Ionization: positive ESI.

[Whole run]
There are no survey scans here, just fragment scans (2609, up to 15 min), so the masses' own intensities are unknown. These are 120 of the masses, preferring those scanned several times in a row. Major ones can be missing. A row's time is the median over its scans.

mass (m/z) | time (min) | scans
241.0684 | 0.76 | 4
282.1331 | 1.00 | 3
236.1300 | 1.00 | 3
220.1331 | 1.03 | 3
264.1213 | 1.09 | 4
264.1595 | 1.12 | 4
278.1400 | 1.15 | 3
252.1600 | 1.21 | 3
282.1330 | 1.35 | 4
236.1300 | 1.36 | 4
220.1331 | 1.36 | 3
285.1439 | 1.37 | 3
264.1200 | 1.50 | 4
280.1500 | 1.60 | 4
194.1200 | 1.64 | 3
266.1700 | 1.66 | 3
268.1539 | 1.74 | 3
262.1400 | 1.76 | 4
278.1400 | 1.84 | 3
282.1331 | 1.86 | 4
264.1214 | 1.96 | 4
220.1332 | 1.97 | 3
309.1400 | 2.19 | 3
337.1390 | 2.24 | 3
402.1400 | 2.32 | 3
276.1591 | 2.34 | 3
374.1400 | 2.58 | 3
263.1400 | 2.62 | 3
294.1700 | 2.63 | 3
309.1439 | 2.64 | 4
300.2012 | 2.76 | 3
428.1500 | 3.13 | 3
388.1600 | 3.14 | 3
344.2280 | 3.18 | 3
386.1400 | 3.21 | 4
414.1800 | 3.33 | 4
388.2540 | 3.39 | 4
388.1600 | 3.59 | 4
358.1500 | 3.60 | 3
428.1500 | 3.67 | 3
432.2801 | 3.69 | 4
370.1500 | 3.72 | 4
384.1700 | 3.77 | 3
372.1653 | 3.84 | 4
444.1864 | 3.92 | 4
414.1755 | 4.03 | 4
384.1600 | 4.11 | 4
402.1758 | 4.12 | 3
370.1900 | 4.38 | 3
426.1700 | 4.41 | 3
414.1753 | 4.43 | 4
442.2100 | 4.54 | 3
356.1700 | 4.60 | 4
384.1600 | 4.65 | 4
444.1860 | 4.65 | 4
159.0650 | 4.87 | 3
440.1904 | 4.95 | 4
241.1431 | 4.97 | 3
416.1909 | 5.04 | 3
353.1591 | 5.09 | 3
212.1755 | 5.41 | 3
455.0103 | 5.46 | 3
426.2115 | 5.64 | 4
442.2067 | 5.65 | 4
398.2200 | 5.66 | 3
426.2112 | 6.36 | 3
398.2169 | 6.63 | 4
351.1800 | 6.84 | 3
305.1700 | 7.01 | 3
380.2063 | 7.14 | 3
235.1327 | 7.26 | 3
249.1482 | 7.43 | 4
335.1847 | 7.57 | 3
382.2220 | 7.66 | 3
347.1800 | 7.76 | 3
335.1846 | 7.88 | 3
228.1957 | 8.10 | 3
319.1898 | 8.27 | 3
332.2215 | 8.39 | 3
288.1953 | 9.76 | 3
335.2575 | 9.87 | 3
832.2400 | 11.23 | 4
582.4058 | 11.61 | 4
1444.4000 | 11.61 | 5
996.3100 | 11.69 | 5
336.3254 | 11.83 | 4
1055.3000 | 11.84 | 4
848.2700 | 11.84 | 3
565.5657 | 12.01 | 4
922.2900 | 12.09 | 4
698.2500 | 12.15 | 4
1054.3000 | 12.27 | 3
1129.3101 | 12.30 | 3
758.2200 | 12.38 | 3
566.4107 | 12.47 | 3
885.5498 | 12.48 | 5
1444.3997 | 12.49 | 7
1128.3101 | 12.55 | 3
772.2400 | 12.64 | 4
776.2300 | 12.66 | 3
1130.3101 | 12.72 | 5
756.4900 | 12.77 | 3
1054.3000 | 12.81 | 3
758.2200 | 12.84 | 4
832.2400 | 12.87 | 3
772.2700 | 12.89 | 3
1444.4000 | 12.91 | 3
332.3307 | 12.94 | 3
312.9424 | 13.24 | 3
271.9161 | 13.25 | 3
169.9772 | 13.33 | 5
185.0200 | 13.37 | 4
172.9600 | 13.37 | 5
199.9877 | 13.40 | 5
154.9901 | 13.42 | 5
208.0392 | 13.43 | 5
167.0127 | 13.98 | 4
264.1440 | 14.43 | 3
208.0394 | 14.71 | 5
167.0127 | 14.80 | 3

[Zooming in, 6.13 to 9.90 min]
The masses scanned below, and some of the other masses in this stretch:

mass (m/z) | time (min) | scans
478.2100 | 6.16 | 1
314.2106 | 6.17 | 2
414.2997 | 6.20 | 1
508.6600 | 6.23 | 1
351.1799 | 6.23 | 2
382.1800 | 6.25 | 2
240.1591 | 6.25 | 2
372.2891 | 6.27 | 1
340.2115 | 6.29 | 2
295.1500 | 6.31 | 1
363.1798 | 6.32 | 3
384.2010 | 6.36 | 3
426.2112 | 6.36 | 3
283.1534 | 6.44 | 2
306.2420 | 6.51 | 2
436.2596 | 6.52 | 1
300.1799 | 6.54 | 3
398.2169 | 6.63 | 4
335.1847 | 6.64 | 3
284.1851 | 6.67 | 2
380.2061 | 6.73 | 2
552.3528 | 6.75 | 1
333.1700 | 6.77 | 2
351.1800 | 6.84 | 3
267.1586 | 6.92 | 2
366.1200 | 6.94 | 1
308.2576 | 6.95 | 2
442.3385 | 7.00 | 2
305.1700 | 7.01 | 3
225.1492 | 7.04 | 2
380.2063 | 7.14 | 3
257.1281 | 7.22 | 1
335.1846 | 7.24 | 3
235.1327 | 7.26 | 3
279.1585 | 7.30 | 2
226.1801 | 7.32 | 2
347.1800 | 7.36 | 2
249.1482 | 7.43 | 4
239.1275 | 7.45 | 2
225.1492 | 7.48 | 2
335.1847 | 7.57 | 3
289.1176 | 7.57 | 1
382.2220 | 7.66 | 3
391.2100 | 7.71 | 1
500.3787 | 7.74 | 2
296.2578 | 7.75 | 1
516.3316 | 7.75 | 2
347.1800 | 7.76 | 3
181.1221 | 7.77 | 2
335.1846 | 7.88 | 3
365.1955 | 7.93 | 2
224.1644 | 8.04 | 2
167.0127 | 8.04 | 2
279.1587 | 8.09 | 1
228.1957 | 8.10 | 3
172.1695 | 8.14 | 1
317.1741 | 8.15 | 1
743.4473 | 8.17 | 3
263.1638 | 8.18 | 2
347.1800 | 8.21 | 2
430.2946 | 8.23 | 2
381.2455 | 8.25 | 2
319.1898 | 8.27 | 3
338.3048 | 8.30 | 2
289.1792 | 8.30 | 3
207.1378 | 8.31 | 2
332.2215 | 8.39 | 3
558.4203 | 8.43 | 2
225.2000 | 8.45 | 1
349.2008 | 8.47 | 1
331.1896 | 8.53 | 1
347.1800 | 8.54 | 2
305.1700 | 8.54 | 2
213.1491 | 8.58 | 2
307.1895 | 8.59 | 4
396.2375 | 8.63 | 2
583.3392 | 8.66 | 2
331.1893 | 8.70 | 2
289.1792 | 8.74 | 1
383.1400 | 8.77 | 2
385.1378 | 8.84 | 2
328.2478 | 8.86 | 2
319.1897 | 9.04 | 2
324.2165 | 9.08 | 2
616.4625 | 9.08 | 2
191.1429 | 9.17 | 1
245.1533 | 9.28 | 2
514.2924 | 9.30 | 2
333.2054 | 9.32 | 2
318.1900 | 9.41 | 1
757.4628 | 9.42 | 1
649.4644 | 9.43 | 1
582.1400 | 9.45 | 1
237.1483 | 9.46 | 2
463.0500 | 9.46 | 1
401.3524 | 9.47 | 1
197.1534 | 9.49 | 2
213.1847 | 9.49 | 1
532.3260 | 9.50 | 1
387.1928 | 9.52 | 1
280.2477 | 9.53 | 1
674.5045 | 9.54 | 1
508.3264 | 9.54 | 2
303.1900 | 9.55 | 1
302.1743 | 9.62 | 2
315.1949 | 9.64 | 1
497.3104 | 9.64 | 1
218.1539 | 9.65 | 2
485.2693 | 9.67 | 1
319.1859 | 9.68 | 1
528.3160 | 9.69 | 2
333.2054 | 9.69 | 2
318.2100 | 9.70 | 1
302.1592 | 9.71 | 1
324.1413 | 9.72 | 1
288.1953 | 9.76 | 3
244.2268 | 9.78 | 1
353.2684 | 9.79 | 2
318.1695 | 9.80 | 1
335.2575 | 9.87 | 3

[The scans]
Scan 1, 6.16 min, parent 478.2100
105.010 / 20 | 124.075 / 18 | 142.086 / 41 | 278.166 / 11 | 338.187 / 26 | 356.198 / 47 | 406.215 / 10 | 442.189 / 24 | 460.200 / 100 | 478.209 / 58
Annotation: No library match. Ranked ion formulas (unconfirmed): C23H33N3O6P+, score 0.41; C24H33ClN3O5+, score 0.29. Losses from the precursor: H2O to 460.200, 2 H2O to 442.189. By mass alone: 142.086 C7H12NO2+, 124.075 C7H10NO+.

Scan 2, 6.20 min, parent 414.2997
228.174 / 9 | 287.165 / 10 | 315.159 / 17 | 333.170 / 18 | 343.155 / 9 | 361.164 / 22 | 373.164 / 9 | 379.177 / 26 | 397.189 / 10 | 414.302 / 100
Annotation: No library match. Formula: undetermined.

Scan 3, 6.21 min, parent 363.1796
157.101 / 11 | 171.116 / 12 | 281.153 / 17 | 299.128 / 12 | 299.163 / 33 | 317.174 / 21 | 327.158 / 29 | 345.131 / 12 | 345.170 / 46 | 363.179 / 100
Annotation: C20H27O6+; most likely C20H26O6 as [M+H]+. No structure assigned.
Fragment ions:
  363.179 precursor
  327.158 C20H23O4+ (loss of 2 H2O)
  317.174 C19H25O4+ (loss of CH2O2)
  299.163 C19H23O3+ (loss of CH2O2 + H2O)
  299.128 C18H19O4+
  281.153 C19H21O2+
  171.116 C13H15+ (loss of C7H12O6)
  157.101 C12H13+

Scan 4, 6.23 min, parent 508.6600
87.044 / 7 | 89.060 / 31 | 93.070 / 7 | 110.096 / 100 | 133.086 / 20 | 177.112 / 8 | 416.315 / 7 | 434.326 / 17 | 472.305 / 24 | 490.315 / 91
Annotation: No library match. Formula: undetermined. By mass alone: 133.086 C6H13O3+, 110.096 C7H12N+, 93.070 C7H9+, 89.060 C4H9O2+, 87.044 C4H7O2+. Often a marker: 133.086 (polyethylene glycol unit), 89.060 (polyethylene glycol unit); isomers are possible.

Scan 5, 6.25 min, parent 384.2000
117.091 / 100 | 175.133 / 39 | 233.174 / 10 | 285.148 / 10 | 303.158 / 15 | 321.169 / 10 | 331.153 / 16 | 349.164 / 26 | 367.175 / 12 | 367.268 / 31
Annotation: C19H30NO7+; most likely C19H26O7 as [M+NH4]+. No structure assigned.
Fragment ions:
  367.175 C19H27O7+ (loss of NH3)
  349.164 C19H25O6+ (loss of H2O + NH3)
  331.153 C19H23O5+ (loss of 2 H2O + NH3)
  321.169 C18H25O5+ (loss of CH5NO2)
  303.158 C18H23O4+
  285.148 C18H21O3+
  233.174 C12H25O4+ (loss of C7H5NO3)
  175.133 C9H19O3+
  117.091 C6H13O2+

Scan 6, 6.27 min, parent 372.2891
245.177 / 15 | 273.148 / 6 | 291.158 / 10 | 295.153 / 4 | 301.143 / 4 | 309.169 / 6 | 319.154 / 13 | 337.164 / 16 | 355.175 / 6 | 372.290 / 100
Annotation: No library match. Formula: undetermined.

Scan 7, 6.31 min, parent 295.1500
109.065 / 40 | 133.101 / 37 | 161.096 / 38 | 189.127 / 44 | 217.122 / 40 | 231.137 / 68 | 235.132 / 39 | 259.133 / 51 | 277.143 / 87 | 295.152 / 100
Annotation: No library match. Formula: undetermined. By mass alone: 133.101 C10H13+, 109.065 C7H9O+.

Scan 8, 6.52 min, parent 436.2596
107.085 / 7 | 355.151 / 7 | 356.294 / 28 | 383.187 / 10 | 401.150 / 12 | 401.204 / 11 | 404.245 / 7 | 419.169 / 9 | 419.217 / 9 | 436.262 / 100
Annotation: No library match. Formula: undetermined. Losses from the precursor: HPO3 to 356.294. By mass alone: 107.085 C8H11+.

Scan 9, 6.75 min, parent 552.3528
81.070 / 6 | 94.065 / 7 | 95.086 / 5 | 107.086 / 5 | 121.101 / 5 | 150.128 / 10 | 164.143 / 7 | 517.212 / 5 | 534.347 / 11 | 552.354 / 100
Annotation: C30H50NO8+; most likely C30H49NO8 as [M+H]+. No structure assigned.
Fragment ions:
  552.354 precursor
  164.143 C11H18N+
  150.128 C10H16N+
  121.101 C9H13+
  107.086 C8H11+
  95.086 C7H11+
  94.065 C6H8N+
  81.070 C6H9+

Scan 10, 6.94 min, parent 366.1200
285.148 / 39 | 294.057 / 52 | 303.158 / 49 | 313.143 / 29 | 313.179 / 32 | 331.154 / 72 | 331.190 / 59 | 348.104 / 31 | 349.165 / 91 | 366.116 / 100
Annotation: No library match. Formula: undetermined.

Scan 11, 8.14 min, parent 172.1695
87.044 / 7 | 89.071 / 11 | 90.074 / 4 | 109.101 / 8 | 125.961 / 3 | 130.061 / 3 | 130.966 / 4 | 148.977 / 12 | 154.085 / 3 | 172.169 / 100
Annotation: Ion formula probably C10H22NO+.

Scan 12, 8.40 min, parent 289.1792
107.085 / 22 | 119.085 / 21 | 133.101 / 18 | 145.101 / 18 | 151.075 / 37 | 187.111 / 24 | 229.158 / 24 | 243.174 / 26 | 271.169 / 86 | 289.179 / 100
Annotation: The ion is C18H25O3+.
Fragment ions:
  289.179 precursor
  271.169 C18H23O2+ (loss of H2O)
  243.174 C17H23O+ (loss of CH2O2)
  229.158 C16H21O+ (loss of C2H4O2)
  187.111 C13H15O+ (loss of C5H10O2)
  151.075 C9H11O2+ (loss of C9H14O)
  145.101 C11H13+ (loss of C7H12O3)
  133.101 C10H13+ (loss of C8H12O3)
  119.085 C9H11+ (loss of C9H14O3)
  107.085 C8H11+ (loss of C10H14O3)

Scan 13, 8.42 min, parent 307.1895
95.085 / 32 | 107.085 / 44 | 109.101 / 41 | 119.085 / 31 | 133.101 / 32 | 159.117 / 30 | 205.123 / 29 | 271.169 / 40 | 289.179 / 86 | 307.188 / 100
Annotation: The ion is C18H27O4+.
Fragment ions:
  307.188 precursor
  289.179 C18H25O3+ (loss of H2O)
  271.169 C18H23O2+ (loss of 2 H2O)
  205.123 C13H17O2+ (loss of C5H10O2)
  159.117 C12H15+ (loss of C6H12O4)
  133.101 C10H13+ (loss of C8H14O4)
  119.085 C9H11+ (loss of C9H16O4)
  109.101 C8H13+ (loss of C10H14O4)
  107.085 C8H11+
  95.085 C7H11+

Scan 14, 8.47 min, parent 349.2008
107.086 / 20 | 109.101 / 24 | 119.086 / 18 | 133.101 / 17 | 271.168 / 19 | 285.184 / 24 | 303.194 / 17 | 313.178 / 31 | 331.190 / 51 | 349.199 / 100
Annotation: The ion is C20H29O5+.
Fragment ions:
  349.199 precursor
  331.190 C20H27O4+ (loss of H2O)
  313.178 C20H25O3+ (loss of 2 H2O)
  303.194 C19H27O3+ (loss of CH2O2)
  285.184 C19H25O2+ (loss of CH2O2 + H2O)
  271.168 C18H23O2+ (loss of C2H6O3)
  133.101 C10H13+
  119.086 C9H11+
  109.101 C8H13+
  107.086 C8H11+

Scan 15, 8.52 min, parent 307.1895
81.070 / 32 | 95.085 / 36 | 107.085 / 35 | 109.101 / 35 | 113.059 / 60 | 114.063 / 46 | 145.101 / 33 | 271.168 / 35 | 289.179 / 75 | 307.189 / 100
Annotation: The ion is C18H27O4+.
Fragment ions:
  307.189 precursor
  289.179 C18H25O3+ (loss of H2O)
  271.168 C18H23O2+ (loss of 2 H2O)
  145.101 C11H13+ (loss of C7H14O4)
  113.059 C6H9O2+ (loss of C12H18O2)
  109.101 C8H13+ (loss of C10H14O4)
  107.085 C8H11+
  95.085 C7H11+
  81.070 C6H9+

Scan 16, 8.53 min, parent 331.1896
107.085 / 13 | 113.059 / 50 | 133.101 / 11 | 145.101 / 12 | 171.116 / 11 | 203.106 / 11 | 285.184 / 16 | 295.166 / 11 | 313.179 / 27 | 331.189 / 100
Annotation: The ion is C20H27O4+.
Fragment ions:
  331.189 precursor
  313.179 C20H25O3+ (loss of H2O)
  285.184 C19H25O2+ (loss of CH2O2)
  203.106 C13H15O2+ (loss of C7H12O2)
  171.116 C13H15+ (loss of C7H12O4)
  145.101 C11H13+ (loss of C9H14O4)
  133.101 C10H13+ (loss of C10H14O4)
  113.059 C6H9O2+
  107.085 C8H11+

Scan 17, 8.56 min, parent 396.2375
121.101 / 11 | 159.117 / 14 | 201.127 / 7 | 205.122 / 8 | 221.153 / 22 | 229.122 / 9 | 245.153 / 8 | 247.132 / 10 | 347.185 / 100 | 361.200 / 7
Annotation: C21H34NO6+; most likely C21H30O6 as [M+NH4]+. No structure assigned.
Fragment ions:
  361.200 C21H29O5+ (loss of H2O + NH3)
  347.185 C20H27O5+
  247.132 C15H19O3+ (loss of C6H15NO3)
  245.153 C16H21O2+ (loss of C5H13NO4)
  221.153 C14H21O2+ (loss of C7H13NO4)
  205.122 C13H17O2+ (loss of C8H17NO4)
  201.127 C14H17O+ (loss of C7H17NO5)
  159.117 C12H15+
  121.101 C9H13+

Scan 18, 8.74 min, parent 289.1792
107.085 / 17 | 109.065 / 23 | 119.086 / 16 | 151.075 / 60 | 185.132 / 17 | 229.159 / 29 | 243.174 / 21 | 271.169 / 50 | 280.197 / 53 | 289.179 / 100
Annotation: The ion is C18H25O3+.
Fragment ions:
  289.179 precursor
  271.169 C18H23O2+ (loss of H2O)
  243.174 C17H23O+ (loss of CH2O2)
  229.159 C16H21O+ (loss of C2H4O2)
  185.132 C14H17+ (loss of C4H8O3)
  151.075 C9H11O2+ (loss of C9H14O)
  119.086 C9H11+ (loss of C9H14O3)
  109.065 C7H9O+ (loss of C11H16O2)
  107.085 C8H11+ (loss of C10H14O3)

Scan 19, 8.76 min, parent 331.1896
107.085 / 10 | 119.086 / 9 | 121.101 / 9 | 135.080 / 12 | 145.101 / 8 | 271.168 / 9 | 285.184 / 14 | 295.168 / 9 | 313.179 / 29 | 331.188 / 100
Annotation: The ion is C20H27O4+.
Fragment ions:
  331.188 precursor
  313.179 C20H25O3+ (loss of H2O)
  295.168 C20H23O2+ (loss of 2 H2O)
  285.184 C19H25O2+ (loss of CH2O2)
  271.168 C18H23O2+ (loss of C2H4O2)
  145.101 C11H13+ (loss of C9H14O4)
  135.080 C9H11O+ (loss of C11H16O3)
  121.101 C9H13+
  119.086 C9H11+
  107.085 C8H11+

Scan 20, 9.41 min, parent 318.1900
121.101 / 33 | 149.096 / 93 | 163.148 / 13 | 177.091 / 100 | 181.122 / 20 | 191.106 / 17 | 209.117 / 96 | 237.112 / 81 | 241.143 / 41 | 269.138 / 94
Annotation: C15H28NO6+; most likely C15H24O6 as [M+NH4]+. No structure assigned.
Fragment ions:
  269.138 C14H21O5+
  241.143 C13H21O4+ (loss of C2H7NO2)
  237.112 C13H17O4+
  209.117 C12H17O3+
  191.106 C12H15O2+
  181.122 C11H17O2+ (loss of C4H11NO4)
  163.148 C12H19+ (loss of C3H9NO6)
  149.096 C10H13O+
  121.101 C9H13+ (loss of C6H15NO6)

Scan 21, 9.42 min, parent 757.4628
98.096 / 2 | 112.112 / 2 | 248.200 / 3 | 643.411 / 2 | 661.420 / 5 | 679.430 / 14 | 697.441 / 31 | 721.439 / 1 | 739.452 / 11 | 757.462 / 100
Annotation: C42H65N2O10+; most likely C42H64N2O10 as [M+H]+. No structure assigned.
Fragment ions:
  757.462 precursor
  739.452 C42H63N2O9+ (loss of H2O)
  697.441 C40H61N2O8+ (loss of C2H4O2)
  679.430 C40H59N2O7+ (loss of C2H6O3)
  661.420 C40H57N2O6+
  643.411 C40H55N2O5+
  248.200 C16H26NO+
  112.112 C7H14N+
  98.096 C6H12N+
Structure candidates for C42H64N2O10 [M+H]+, most likely first:
  CNCCNCC1(O)C2OC(=O)C=C2C2C(CC3(O)C2(C)CCC2C3(O)CC3CC(C(C)C4CCCC4)CCC4C(O)CCC2(C=O)C34OC(C)=O)C1O (in silico) (0.05)
  CNCCNCC1(O)C2OC(=O)C=C2C2C(CC3(OC(C)=O)C2(C)CCC2C3(O)CC3CC(C(C)C4CCCC4)CCC4C(O)CCC2(C=O)C34O)C1O (in silico) (0.03)
  CNCCNCC1(O)C2OC(=O)C=C2C2C(CC3(O)C2(C)CCC2C3(O)CC3CC(C(C)C4CCCC4)CCC4C(OC(C)=O)CCC2(C=O)C34O)C1O (in silico) (0.03)
  not listed (0.89)

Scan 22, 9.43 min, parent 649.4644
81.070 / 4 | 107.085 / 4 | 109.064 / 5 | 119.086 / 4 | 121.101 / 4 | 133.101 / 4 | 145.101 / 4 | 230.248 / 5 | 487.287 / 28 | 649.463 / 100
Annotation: C36H66NaO8+; most likely C36H66O8 as [M+Na]+. No structure assigned. This ion alone may not settle the call.
Fragment ions:
  649.463 precursor
  145.101 C11H13+
  133.101 C10H13+
  121.101 C9H13+
  119.086 C9H11+
  109.064 C7H9O+
  107.085 C8H11+
  81.070 C6H9+

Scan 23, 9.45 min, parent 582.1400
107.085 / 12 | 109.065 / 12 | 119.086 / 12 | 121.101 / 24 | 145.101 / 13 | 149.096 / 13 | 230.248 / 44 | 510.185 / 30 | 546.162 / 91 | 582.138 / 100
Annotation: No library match. Formula: undetermined. Losses from the precursor: HCl to 546.162. By mass alone: 149.096 C10H13O+, 145.101 C11H13+, 121.101 C9H13+, 119.086 C9H11+, 109.065 C7H9O+, 107.085 C8H11+.

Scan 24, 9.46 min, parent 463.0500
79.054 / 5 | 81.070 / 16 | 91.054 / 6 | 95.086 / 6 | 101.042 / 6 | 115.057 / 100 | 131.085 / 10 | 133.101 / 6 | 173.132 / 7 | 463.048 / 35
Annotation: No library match. Formula: undetermined. By mass alone: 173.132 C13H17+, 133.101 C10H13+, 131.085 C10H11+, 95.086 C7H11+, 91.054 C7H7+, 81.070 C6H9+, 79.054 C6H7+.

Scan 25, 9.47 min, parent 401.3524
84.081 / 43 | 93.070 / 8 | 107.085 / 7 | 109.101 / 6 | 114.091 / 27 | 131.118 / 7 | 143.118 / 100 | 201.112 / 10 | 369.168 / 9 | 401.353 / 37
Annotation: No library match. Ranked ion formulas (unconfirmed): C26H45N2O+, score 0.52. The first would be C26H44N2O as [M+H]+. Under C26H45N2O+: fragments: 143.118 C7H15N2O+, 131.118 C6H15N2O+, 114.091 C6H12NO+, 109.101 C8H13+, 107.085 C8H11+, 93.070 C7H9+, 84.081 C5H10N+.

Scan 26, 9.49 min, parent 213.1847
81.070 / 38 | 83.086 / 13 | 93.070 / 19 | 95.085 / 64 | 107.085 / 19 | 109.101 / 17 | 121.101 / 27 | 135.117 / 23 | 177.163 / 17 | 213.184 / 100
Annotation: C13H25O2+; most likely C13H24O2 as [M+H]+. No structure assigned.
Fragment ions:
  213.184 precursor
  177.163 C13H21+ (loss of 2 H2O)
  135.117 C10H15+
  109.101 C8H13+ (loss of C5H12O2)
  107.085 C8H11+
  95.085 C7H11+ (loss of C6H14O2)
  93.070 C7H9+
  83.086 C6H11+ (loss of C7H14O2)
  81.070 C6H9+ (loss of C7H16O2)

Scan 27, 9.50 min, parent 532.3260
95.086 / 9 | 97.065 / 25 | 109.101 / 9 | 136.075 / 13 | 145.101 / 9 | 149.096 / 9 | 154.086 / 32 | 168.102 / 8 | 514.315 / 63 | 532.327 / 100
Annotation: C30H46NO7+; most likely C30H45NO7 as [M+H]+. No structure assigned.
Fragment ions:
  532.327 precursor
  514.315 C30H44NO6+ (loss of H2O)
  168.102 C9H14NO2+
  154.086 C8H12NO2+
  149.096 C10H13O+
  145.101 C11H13+
  136.075 C8H10NO+
  109.101 C8H13+
  97.065 C6H9O+
  95.086 C7H11+

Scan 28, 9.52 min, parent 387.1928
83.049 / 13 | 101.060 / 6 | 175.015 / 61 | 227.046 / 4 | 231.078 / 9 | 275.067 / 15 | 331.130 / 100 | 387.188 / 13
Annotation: Ion formula probably C21H27N2O5+.

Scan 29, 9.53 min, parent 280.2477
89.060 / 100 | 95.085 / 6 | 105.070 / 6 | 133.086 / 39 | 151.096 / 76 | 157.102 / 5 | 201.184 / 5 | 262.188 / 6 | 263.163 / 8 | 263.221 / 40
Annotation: Tentatively 2-[2-(2-octoxyethoxy)ethoxy]ethanol, CCCCCCCCOCCOCCOCCO or a related isomer (C14H30O4, [M+NH4]+).
Fragment ions:
  263.221 C14H31O4+ (loss of NH3)
  201.184 C12H25O2+
  151.096 C6H15O4+ (loss of C8H19N)
  105.070 C8H9+
  95.085 C7H11+
Structure candidates for C14H30O4 [M+NH4]+, most likely first:
  2-[2-(2-octoxyethoxy)ethoxy]ethanol, CCCCCCCCOCCOCCOCCO (0.43)
  not listed (0.57)

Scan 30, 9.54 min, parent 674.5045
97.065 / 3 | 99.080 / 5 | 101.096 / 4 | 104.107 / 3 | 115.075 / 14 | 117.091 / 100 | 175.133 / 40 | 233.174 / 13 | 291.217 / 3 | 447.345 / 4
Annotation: [M+NH4]+ of C33H68O12, probably PPG (11), CC(O)COC(C)COC(C)COC(C)COC(C)COC(C)COC(C)COC(C)COC(C)COC(C)COC(C)CO. Class: Organooxygen compounds.
Fragment ions:
  233.174 C12H25O4+
  175.133 C9H19O3+
  117.091 C6H13O2+
  115.075 C6H11O2+
  101.096 C6H13O+
  99.080 C6H11O+
Structure candidates for C33H68O12 [M+NH4]+, most likely first:
  PPG (11), CC(O)COC(C)COC(C)COC(C)COC(C)COC(C)COC(C)COC(C)COC(C)COC(C)COC(C)CO (0.71)
  not listed (0.29)

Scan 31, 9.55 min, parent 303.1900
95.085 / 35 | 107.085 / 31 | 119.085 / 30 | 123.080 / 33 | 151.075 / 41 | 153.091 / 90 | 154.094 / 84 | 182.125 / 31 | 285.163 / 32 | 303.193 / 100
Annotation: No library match. Formula: undetermined. By mass alone: 123.080 C8H11O+, 119.085 C9H11+, 107.085 C8H11+, 95.085 C7H11+.

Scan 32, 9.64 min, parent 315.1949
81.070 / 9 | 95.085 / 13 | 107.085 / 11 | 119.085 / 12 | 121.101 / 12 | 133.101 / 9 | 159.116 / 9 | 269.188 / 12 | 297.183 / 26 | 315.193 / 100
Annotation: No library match. Formula: undetermined. Losses from the precursor: CH2O2 to 269.188. By mass alone: 159.116 C12H15+, 133.101 C10H13+, 121.101 C9H13+, 119.085 C9H11+, 107.085 C8H11+, 95.085 C7H11+, 81.070 C6H9+.

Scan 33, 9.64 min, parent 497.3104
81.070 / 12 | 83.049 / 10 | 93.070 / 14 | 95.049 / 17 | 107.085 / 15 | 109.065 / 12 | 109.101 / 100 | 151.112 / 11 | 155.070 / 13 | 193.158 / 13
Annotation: C27H45O8+; most likely C27H44O8 as [M+H]+. No structure assigned.
Fragment ions:
  193.158 C13H21O+
  155.070 C8H11O3+
  151.112 C10H15O+
  109.101 C8H13+
  109.065 C7H9O+
  107.085 C8H11+
  95.049 C6H7O+
  93.070 C7H9+
  83.049 C5H7O+
  81.070 C6H9+

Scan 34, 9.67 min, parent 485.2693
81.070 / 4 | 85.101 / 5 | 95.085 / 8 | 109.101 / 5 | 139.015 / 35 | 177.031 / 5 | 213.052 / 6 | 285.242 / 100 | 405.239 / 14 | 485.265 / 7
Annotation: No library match. Formula: undetermined. By mass alone: 109.101 C8H13+, 95.085 C7H11+.

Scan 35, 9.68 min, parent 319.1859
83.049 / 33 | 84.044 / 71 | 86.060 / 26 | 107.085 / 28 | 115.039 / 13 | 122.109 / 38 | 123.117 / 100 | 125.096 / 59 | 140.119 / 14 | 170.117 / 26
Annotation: C14H27N2O6+; most likely C14H23NO6 as [M+NH4]+. No structure assigned. This ion alone may not settle the call.
Fragment ions:
  170.117 C9H16NO2+ (loss of C5H11NO4)
  125.096 C8H13O+ (loss of C6H14N2O5)
  123.117 C9H15+ (loss of C5H12N2O6)
  115.039 C5H7O3+
  107.085 C8H11+
  86.060 C4H8NO+
  84.044 C4H6NO+
  83.049 C5H7O+

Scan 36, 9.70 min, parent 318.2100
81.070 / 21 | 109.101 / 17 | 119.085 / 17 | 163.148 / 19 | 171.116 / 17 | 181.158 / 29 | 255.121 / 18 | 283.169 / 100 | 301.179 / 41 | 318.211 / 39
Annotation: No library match. Formula: undetermined. By mass alone: 109.101 C8H13+, 81.070 C6H9+.

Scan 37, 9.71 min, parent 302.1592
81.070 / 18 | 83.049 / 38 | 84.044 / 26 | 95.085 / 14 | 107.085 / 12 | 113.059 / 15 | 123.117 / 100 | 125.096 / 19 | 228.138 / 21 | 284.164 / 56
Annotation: Appears at about the same time as scan 35, and together they fit one molecule, C14H23NO6, as [M+NH4]+ there and [M+H]+ here. That would make the ion C14H24NO6+.
Fragment ions:
  125.096 C8H13O+ (loss of C6H11NO5)
  123.117 C9H15+ (loss of C5H9NO6)
  113.059 C6H9O2+ (loss of C8H15NO4)
  107.085 C8H11+ (loss of C6H13NO6)
  95.085 C7H11+
  84.044 C4H6NO+
  83.049 C5H7O+
  81.070 C6H9+

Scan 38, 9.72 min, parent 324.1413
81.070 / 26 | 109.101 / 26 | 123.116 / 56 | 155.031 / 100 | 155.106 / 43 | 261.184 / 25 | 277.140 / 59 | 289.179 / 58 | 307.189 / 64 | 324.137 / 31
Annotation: Elutes with scan 35, and together they fit one molecule, C14H23NO6, as [M+NH4]+ there and [M+Na]+ here. That would make the ion C14H23NNaO6+.
Fragment ions:
  155.106 C9H15O2+ (loss of C5H8NNaO4)
  155.031 C5H8NaO4+ (loss of C9H15NO2)
  123.116 C9H15+
  109.101 C8H13+
  81.070 C6H9+

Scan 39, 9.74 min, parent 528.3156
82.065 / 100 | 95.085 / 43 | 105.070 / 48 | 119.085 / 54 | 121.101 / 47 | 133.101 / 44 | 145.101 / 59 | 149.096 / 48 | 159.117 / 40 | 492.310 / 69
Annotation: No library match. Formula: undetermined. By mass alone: 159.117 C12H15+, 149.096 C10H13O+, 145.101 C11H13+, 133.101 C10H13+, 121.101 C9H13+, 119.085 C9H11+, 105.070 C8H9+, 95.085 C7H11+, 82.065 C5H8N+.

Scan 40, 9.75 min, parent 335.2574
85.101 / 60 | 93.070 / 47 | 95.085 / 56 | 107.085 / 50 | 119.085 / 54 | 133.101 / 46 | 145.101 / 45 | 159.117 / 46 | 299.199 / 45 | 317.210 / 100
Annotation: The ion is C21H35O3+.
Fragment ions:
  159.117 C12H15+ (loss of C9H20O3)
  145.101 C11H13+ (loss of C10H22O3)
  133.101 C10H13+
  119.085 C9H11+
  107.085 C8H11+
  95.085 C7H11+
  93.070 C7H9+
  85.101 C6H13+

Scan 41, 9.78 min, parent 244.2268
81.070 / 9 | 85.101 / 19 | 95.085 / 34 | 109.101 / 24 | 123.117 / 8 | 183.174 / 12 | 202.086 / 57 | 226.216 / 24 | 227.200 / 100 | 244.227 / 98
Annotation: Tentatively the lipid NAE 12:0 (C14H29NO2, [M+H]+).
Fragment ions:
  244.227 precursor
  227.200 C14H27O2+ (loss of NH3)
  226.216 C14H28NO+ (loss of H2O)
  183.174 C12H23O+ (loss of C2H7NO)
  123.117 C9H15+
  109.101 C8H13+
  95.085 C7H11+
  85.101 C6H13+ (loss of C8H17NO2)
  81.070 C6H9+

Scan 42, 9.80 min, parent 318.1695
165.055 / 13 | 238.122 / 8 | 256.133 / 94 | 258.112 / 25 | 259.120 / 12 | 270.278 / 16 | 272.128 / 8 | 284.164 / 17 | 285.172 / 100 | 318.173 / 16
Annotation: The ion is C18H24NO4+.
Fragment ions:
  318.173 precursor
  272.128 C16H18NO3+ (loss of C2H6O)
  259.120 C15H17NO3+•
  258.112 C15H16NO3+ (loss of C3H8O)
  256.133 C16H18NO2+ (loss of C2H6O2)
  238.122 C16H16NO+
  165.055 C9H9O3+ (loss of C9H15NO)

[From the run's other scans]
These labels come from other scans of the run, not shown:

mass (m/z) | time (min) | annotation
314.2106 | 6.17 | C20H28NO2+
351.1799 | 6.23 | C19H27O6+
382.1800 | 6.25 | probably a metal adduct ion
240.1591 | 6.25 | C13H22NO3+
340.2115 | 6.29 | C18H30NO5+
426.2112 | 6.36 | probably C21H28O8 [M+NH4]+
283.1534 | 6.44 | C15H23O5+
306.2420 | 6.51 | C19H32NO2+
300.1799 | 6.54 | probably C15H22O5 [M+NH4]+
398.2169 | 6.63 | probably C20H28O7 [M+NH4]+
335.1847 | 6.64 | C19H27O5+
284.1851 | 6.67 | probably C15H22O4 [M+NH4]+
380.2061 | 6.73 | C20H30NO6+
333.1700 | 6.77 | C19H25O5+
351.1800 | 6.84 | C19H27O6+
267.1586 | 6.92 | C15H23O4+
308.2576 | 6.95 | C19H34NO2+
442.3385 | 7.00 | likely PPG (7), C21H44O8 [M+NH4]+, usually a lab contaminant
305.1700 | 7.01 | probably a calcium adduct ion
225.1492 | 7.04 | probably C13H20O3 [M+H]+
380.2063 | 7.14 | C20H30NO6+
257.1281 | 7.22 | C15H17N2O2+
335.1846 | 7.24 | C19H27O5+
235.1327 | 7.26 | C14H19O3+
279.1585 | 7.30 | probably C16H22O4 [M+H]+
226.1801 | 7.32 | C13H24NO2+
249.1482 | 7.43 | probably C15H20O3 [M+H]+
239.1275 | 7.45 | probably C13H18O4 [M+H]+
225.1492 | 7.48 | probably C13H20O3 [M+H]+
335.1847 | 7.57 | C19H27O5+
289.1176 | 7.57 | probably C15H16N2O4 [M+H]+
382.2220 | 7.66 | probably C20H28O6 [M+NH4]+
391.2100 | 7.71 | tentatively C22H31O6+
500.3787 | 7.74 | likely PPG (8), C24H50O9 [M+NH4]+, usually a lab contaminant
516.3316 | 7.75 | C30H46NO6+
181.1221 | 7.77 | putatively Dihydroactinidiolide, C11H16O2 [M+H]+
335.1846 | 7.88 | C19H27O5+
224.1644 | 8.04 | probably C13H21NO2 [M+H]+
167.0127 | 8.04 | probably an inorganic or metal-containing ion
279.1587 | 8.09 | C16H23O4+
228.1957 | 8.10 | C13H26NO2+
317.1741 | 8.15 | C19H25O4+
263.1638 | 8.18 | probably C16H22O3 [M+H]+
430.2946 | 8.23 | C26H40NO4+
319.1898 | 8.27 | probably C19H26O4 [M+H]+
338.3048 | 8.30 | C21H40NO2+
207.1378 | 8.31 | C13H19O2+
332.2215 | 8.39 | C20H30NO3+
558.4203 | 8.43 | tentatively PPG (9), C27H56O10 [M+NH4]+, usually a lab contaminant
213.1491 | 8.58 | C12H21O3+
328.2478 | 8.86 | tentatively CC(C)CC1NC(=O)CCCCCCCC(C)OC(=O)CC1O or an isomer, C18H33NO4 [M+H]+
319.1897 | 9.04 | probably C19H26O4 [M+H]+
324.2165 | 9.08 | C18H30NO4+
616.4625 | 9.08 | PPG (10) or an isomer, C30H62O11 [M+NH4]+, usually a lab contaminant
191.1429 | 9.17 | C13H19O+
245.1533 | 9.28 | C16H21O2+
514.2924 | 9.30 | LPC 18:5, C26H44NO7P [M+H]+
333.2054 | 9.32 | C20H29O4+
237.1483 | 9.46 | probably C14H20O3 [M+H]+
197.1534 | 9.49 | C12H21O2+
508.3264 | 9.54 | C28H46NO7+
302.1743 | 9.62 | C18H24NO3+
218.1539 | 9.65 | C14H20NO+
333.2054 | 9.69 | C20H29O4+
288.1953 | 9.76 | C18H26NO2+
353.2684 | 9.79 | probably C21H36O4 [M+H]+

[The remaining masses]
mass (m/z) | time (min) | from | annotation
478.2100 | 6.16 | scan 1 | unassigned
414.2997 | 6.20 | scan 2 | unassigned
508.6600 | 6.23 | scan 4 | unassigned
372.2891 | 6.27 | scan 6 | unassigned
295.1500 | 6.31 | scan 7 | unassigned
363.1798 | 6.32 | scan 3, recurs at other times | probably C20H26O6 [M+H]+ (perhaps background, or a peak's tail)
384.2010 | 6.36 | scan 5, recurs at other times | probably C19H26O7 [M+NH4]+ (perhaps background, or a peak's tail)
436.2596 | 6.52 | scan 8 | unassigned
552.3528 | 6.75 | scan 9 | probably C30H49NO8 [M+H]+
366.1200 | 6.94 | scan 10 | unassigned
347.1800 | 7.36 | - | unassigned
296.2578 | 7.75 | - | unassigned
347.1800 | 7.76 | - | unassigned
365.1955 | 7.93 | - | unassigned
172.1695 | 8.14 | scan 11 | tentatively C10H22NO+
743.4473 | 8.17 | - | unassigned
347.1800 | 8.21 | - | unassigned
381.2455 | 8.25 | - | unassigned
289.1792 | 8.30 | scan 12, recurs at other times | C18H25O3+ (perhaps background, or a peak's tail)
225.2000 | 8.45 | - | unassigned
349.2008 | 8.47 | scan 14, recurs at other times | C20H29O5+ (perhaps background, or a peak's tail)
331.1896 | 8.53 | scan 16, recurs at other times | C20H27O4+ (perhaps background, or a peak's tail)
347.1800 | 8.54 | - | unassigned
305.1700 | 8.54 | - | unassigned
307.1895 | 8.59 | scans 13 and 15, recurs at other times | C18H27O4+ (perhaps background, or a peak's tail)
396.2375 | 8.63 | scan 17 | probably C21H30O6 [M+NH4]+
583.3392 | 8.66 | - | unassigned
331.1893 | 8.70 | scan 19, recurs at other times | C20H27O4+ (perhaps background, or a peak's tail)
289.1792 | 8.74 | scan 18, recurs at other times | C18H25O3+ (perhaps background, or a peak's tail)
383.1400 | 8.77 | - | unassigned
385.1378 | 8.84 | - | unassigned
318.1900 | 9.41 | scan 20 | probably C15H24O6 [M+NH4]+
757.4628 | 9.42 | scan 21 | probably C42H64N2O10 [M+H]+
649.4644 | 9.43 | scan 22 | probably C36H66O8 [M+Na]+
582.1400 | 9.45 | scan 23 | unassigned
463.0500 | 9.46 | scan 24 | unassigned
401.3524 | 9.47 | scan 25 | unassigned
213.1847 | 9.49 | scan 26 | probably C13H24O2 [M+H]+
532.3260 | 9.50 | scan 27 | probably C30H45NO7 [M+H]+
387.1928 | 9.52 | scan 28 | tentatively C21H27N2O5+
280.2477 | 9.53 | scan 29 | tentatively 2-[2-(2-octoxyethoxy)ethoxy]ethanol or an isomer, C14H30O4 [M+NH4]+, usually a lab contaminant
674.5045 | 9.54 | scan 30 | likely PPG (11), C33H68O12 [M+NH4]+, usually a lab contaminant
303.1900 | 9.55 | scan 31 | unassigned
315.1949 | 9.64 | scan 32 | unassigned
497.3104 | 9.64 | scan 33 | probably C27H44O8 [M+H]+
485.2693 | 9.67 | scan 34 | unassigned
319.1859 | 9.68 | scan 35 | probably C14H23NO6 [M+NH4]+
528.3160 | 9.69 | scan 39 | unassigned
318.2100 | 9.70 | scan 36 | unassigned
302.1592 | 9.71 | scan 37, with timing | probably [M+H]+ of the molecule that gives 319.1859 (C14H23NO6)
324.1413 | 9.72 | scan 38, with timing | probably [M+Na]+ of the molecule that gives 319.1859 (C14H23NO6)
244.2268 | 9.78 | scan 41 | tentatively NAE 12:0, C14H29NO2 [M+H]+
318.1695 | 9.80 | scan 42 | C18H24NO4+
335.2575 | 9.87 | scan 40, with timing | probably [M+H-H2O]+ of the molecule that gives 353.2684 (C21H36O4)

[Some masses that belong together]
- At 9.68 min, 3 masses probably come from one molecule, C14H23NO6: 319.1859 [M+NH4]+, 302.1592 [M+H]+ and 324.1413 [M+Na]+.
- At 9.79 min, 2 masses probably come from one molecule, C21H36O4: 353.2684 [M+H]+ and 335.2575 [M+H-H2O]+.